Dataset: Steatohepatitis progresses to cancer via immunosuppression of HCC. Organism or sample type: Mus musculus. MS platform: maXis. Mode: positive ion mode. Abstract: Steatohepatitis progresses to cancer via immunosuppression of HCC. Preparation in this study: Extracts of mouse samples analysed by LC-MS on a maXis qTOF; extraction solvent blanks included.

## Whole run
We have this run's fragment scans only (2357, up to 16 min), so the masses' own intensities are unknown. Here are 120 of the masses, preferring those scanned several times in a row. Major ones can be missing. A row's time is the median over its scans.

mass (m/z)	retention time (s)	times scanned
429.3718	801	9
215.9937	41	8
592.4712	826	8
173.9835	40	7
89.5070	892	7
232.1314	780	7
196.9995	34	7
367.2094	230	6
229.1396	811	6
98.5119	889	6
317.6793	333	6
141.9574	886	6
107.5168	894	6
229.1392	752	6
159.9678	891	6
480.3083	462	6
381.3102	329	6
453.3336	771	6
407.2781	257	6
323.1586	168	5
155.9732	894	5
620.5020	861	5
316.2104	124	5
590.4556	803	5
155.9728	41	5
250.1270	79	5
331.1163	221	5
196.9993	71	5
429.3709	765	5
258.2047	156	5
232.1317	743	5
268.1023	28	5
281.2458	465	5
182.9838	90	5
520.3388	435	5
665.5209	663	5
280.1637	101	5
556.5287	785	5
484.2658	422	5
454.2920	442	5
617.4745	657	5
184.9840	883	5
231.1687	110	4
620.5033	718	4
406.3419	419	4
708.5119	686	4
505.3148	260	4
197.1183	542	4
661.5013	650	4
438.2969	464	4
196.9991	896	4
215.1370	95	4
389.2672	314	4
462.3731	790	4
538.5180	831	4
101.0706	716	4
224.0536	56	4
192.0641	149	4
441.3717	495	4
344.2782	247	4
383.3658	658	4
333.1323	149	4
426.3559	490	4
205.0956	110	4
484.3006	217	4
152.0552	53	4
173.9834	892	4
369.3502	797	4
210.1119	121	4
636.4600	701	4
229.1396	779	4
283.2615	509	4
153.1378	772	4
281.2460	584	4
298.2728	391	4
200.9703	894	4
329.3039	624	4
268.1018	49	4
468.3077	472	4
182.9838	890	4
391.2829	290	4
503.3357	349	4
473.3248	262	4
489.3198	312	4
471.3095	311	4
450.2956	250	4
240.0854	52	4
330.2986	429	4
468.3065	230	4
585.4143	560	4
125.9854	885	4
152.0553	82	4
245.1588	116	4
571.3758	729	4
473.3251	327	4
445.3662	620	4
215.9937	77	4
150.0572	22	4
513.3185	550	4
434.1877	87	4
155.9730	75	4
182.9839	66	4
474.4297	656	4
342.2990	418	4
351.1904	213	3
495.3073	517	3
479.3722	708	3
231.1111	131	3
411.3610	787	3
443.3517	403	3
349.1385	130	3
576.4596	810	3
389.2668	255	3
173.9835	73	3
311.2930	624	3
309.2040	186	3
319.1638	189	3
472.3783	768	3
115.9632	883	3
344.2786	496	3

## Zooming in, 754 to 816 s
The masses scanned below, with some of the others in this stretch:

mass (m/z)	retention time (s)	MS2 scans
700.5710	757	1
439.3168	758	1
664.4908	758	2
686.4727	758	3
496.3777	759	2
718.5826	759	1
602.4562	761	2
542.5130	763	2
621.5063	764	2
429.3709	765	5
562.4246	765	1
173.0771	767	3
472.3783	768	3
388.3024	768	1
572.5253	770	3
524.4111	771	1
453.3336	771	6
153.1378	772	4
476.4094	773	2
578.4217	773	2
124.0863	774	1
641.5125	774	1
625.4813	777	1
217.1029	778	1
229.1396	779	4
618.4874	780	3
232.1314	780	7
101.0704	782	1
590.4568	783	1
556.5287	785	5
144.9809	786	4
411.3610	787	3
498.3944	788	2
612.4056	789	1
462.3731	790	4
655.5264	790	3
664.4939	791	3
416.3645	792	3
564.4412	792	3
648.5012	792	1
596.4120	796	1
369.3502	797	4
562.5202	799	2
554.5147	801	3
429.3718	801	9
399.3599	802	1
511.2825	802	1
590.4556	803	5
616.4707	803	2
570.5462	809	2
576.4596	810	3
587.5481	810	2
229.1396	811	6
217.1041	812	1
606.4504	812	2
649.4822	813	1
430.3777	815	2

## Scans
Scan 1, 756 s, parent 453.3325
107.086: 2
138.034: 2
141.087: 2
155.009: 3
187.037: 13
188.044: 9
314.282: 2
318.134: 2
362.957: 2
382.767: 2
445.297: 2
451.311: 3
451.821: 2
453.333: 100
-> Tentative composition C30H45O3+. This scan alone may not settle the call.

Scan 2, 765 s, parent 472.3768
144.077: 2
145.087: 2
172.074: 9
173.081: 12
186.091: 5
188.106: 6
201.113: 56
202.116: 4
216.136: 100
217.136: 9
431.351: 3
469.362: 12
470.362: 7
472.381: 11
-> Likely formula C30H49NO3 ([M+H]+, ion C30H50NO3+).
Assigned peaks:
- m/z 172.074 C11H10NO+
- m/z 186.091 C12H12NO+
- m/z 188.106 C12H14NO+
- m/z 201.113 C13H15NO+•
- m/z 216.136 C14H18NO+
- m/z 472.381 C30H50NO3+ (precursor)

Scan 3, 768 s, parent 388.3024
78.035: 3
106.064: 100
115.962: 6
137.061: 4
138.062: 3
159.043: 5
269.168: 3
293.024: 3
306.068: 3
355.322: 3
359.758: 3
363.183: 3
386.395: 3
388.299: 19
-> [M+H]+ of C17H37N7O3; best candidate, uncertain: Gusperimus, N=C(N)NCCCCCCC(=O)NC(O)C(=O)NCCCCNCCCN.
Assigned peaks:
- m/z 106.064 C7H8N+
- m/z 159.043 C10H7O2+
- m/z 388.299 C17H38N7O3+ (precursor)
Ranked candidates for C17H37N7O3 [M+H]+:
- Gusperimus, N=C(N)NCCCCCCC(=O)NC(O)C(=O)NCCCCNCCCN 59%
- not listed 41%

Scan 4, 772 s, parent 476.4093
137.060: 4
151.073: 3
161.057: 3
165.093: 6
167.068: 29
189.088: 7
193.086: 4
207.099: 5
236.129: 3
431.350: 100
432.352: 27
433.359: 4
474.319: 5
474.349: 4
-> Tentative composition C30H54NO3+. This scan alone may not settle the call.
Assigned peaks:
- m/z 167.068 C9H11O3+
- m/z 431.350 C28H47O3+ loss of C2H7N

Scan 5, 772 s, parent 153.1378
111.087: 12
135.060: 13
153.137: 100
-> Tentative composition C9H17N2+. This scan alone may not settle the call.

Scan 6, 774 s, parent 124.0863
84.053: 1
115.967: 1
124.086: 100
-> Composition C6H10N3+; not identified further. This scan alone may not settle the call.

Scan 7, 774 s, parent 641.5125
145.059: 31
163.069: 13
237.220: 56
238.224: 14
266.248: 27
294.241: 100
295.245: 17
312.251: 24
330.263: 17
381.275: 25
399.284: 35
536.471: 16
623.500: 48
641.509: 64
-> Likely formula C36H68N2O7 ([M+H]+, ion C36H69N2O7+). Class: Carboxylic acids and derivatives.
Assigned peaks:
- m/z 145.059 C5H9N2O3+
- m/z 237.220 C16H29O+
- m/z 294.241 C18H32NO2+
- m/z 312.251 C18H34NO3+
- m/z 330.263 C18H36NO4+
- m/z 399.284 C21H39N2O5+
- m/z 641.509 C36H69N2O7+ (precursor)
Ranked candidates for C36H68N2O7 [M+H]+:
- Topostin D (D640), CCCCCCCCCCCCCC(CC(=O)NCC(=O)NC(CO)C(=O)O)OC(=O)CCCCCCCCCCCC(C)C 14%
- CC(C)CCCCCCCCCCCC(=O)OC(CCCCCCCCCCC(C)C)CC(=O)NCC(=O)NC(CO)C(=O)O 14%
- NAGlySer 15:0/16:0, CCCCCCCCCCCCCCC(=O)OC(CCCCCCCC)CCCCCCC(=O)NCC(=O)NC(CO)C(=O)O 4%
- not listed 68%

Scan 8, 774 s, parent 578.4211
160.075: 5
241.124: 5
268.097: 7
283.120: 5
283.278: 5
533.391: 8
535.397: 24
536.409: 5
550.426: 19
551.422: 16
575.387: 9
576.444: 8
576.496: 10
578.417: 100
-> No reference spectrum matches. No formula scored well. Losses from the precursor: CO to 550.426, C2H2O to 536.409.

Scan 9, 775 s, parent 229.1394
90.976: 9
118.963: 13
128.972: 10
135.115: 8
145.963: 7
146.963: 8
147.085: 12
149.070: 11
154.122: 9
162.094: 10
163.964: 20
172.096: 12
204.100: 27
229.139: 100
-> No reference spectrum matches. No formula scored well.

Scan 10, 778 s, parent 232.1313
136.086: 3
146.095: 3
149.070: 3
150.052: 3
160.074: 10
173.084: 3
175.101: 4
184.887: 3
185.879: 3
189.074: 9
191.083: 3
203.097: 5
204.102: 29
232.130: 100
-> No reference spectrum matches. No formula scored well. Small ions: 146.095 C10H12N+.

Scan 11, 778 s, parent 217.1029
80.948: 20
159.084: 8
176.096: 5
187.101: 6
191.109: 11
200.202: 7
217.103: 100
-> Reads as inorganic or metal-containing ion. This scan alone may not settle the call.

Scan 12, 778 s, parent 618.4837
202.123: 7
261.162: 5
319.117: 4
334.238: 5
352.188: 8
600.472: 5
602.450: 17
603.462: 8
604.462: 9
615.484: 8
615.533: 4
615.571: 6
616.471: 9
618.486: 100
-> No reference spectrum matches. No formula scored well. Losses from the precursor: H2O to 600.472.

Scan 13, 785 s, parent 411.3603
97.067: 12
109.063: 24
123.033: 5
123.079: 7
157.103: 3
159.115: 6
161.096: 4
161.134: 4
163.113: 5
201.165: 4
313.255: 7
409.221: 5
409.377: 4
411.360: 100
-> Tentative composition C29H47O+. This scan alone may not settle the call.

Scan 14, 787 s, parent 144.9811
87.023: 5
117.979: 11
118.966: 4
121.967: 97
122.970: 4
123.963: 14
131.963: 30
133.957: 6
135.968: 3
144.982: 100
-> Reads as inorganic or metal-containing ion.

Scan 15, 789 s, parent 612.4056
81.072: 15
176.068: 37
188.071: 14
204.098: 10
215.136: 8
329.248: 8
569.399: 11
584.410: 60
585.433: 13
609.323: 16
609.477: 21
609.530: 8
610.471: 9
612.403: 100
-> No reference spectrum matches. No formula scored well. Losses from the precursor: CO to 584.410, HNCO to 569.399.

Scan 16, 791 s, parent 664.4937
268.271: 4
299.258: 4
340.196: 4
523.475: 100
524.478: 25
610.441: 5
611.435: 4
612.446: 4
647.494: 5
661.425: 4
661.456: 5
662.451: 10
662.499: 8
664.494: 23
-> Composition C35H71NO8P+; not identified further. This scan alone may not settle the call.

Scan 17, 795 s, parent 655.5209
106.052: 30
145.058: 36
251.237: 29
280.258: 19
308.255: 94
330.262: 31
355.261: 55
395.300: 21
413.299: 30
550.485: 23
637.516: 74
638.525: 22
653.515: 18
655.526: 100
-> Composition C37H71N2O7+; not identified further. This scan alone may not settle the call.

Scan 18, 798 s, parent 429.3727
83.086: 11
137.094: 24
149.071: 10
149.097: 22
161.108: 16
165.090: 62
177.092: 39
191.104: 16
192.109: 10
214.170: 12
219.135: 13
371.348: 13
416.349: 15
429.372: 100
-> Composition C29H49O2+; not identified further.

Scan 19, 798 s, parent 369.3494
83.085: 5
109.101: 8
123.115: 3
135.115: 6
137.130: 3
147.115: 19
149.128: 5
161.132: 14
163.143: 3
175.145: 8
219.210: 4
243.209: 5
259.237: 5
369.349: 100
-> [M+H-H2O]+ of C27H46O; best candidate, uncertain: Cholesterol, CC(C)CCCC(C)C1CCC2C3CC=C4CC(O)CCC4(C)C3CCC12C. Class: Steroids and steroid derivatives.
Assigned peaks:
- m/z 83.085 C6H11+
- m/z 109.101 C8H13+
- m/z 123.115 C9H15+
- m/z 135.115 C10H15+
- m/z 161.132 C12H17+
- m/z 219.210 C16H27+ loss of C11H18
- m/z 243.209 C18H27+ loss of C9H18
- m/z 369.349 C27H45+ (precursor)
Ranked candidates for C27H46O [M+H-H2O]+:
- Cholesterol, CC(C)CCCC(C)C1CCC2C3CC=C4CC(O)CCC4(C)C3CCC12C 59%
- not listed 41%

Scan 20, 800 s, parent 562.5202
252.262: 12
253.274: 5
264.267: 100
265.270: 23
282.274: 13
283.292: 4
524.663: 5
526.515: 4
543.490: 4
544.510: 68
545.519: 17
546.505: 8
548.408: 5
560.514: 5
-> Composition C36H68NO3+; not identified further. This scan alone may not settle the call.

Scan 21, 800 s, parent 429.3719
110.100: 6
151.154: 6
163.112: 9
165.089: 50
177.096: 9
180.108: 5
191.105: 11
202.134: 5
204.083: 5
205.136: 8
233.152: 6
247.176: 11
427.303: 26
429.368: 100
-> Tentative composition C29H49O2+.

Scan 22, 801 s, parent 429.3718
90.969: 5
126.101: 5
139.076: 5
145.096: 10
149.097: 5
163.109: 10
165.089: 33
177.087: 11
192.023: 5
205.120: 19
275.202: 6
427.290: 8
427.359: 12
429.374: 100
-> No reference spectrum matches. No formula scored well. Small ions: 145.096 C6H13N2O2+, 126.101 C6H12N3+.

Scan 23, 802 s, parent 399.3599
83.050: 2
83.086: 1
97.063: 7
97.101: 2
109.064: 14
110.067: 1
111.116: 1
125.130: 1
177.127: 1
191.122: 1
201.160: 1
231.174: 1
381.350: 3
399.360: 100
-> Likely formula C28H46O ([M+H]+, ion C28H47O+). Class: Steroids and steroid derivatives.
Assigned peaks:
- m/z 97.063 C6H9O+
- m/z 97.101 C7H13+
- m/z 109.064 C7H9O+
- m/z 111.116 C8H15+
- m/z 177.127 C12H17O+
- m/z 231.174 C16H23O+ loss of C12H24
- m/z 381.350 C28H45+ loss of H2O
- m/z 399.360 C28H47O+ (precursor)
Ranked candidates for C28H46O [M+H]+:
- CCC(C)CCCC(C)C1CCC2C3CCC4=CC(=O)CCC4(C)C3CCC12C 19%
- campesta-7,22E-dien-3beta-ol, CC(C)C(C)C=CC(C)C1CCC2C3=CCC4CC(O)CCC4(C)C3CCC21C 15%
- campest-4-en-3-one, CC(C)C(C)CCC(C)C1CCC2C3CCC4=CC(=O)CCC4(C)C3CCC12C 6%
- CCC(CCCC(C)C)C1CCC2C3CCC4=CC(=O)CCC4(C)C3CCC12C 3%
- not listed 57%

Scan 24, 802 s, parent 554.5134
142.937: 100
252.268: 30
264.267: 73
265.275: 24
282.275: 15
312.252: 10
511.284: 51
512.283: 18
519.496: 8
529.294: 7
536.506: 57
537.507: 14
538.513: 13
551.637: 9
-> Composition C34H68NO4+; not identified further.

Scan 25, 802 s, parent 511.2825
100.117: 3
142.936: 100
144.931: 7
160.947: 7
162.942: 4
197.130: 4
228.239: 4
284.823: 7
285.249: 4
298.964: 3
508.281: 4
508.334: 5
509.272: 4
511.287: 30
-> Tentative composition C34H39O4+. Possibly formed in the source. Much of the strong signal is not assigned to this ion.

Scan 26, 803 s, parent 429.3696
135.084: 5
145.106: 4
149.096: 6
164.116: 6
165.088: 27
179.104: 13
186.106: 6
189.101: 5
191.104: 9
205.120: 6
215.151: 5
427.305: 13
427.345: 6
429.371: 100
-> Tentative composition C29H49O2+. This scan alone may not settle the call.

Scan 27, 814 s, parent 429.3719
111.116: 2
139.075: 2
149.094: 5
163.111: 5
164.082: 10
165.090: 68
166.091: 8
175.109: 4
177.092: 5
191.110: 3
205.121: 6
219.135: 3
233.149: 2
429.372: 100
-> Likely formula C29H48O2 ([M+H]+, ion C29H49O2+). Class: Prenol lipids.
Assigned peaks:
- m/z 149.094 C10H13O+
- m/z 163.111 C11H15O+
- m/z 164.082 C10H12O2+•
- m/z 165.090 C10H13O2+
- m/z 205.121 C13H17O2+
- m/z 219.135 C14H19O2+
- m/z 429.372 C29H49O2+ (precursor)
Ranked candidates for C29H48O2 [M+H]+:
- Cc1c(C)c2c(c(C)c1O)C=CC(C)(CCCC(C)CCCC(C)CCCC(C)C)O2 13%
- C=C(C)C(CCC(C)CCCC(C)C)CCC1(C)CCc2c(C)c(O)c(C)c(C)c2O1 3%
- not listed 84%

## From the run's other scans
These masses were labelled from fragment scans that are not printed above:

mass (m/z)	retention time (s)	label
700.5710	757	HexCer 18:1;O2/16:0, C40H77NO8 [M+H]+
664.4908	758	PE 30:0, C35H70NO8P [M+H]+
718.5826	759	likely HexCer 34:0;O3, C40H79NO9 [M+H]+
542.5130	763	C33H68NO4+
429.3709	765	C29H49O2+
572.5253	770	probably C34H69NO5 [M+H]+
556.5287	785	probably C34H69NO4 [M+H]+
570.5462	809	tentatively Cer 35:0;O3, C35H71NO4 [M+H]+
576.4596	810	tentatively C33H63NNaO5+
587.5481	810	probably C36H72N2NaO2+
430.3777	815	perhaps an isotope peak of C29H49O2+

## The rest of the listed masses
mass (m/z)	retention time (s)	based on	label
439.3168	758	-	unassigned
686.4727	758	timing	probably [M+Na]+ of the molecule that gives 664.4908 (PE 30:0)
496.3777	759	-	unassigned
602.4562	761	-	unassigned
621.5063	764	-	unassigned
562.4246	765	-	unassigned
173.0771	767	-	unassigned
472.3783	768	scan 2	probably C30H49NO3 [M+H]+
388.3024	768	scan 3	tentatively Gusperimus, C17H37N7O3 [M+H]+
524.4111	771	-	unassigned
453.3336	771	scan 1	tentatively C30H45O3+
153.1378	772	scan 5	tentatively C9H17N2+
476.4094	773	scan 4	tentatively C30H54NO3+
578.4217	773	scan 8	unassigned
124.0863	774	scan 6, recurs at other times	probably C6H10N3+ (perhaps background, or a peak's tail)
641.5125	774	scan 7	probably C36H68N2O7 [M+H]+
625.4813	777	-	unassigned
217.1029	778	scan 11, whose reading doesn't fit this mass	unassigned
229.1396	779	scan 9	unassigned
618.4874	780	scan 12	unassigned
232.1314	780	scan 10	unassigned
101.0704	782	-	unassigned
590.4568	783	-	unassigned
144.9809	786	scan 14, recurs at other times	probably an inorganic or metal-containing ion (perhaps background, or a peak's tail)
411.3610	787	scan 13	tentatively C29H47O+
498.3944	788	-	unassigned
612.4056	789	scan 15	unassigned
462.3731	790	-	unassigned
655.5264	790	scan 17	probably C37H71N2O7+
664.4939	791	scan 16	probably C35H71NO8P+
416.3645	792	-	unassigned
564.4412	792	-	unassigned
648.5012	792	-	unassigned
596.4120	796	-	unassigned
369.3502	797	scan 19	tentatively Cholesterol, C27H46O [M+H-H2O]+
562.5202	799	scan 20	probably C36H68NO3+
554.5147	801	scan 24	probably C34H68NO4+
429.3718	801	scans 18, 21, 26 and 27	probably C29H48O2 [M+H]+
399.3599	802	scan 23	probably C28H46O [M+H]+
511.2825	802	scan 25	tentatively C34H39O4+ (the spectrum may be mixed)
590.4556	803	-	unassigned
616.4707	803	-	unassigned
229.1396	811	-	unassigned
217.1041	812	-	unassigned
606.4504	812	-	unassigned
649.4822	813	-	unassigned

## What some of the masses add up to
- At 758 s, 2 masses probably come from one molecule, PE 30:0 (C35H70NO8P): 664.4908 [M+H]+ and 686.4727 [M+Na]+.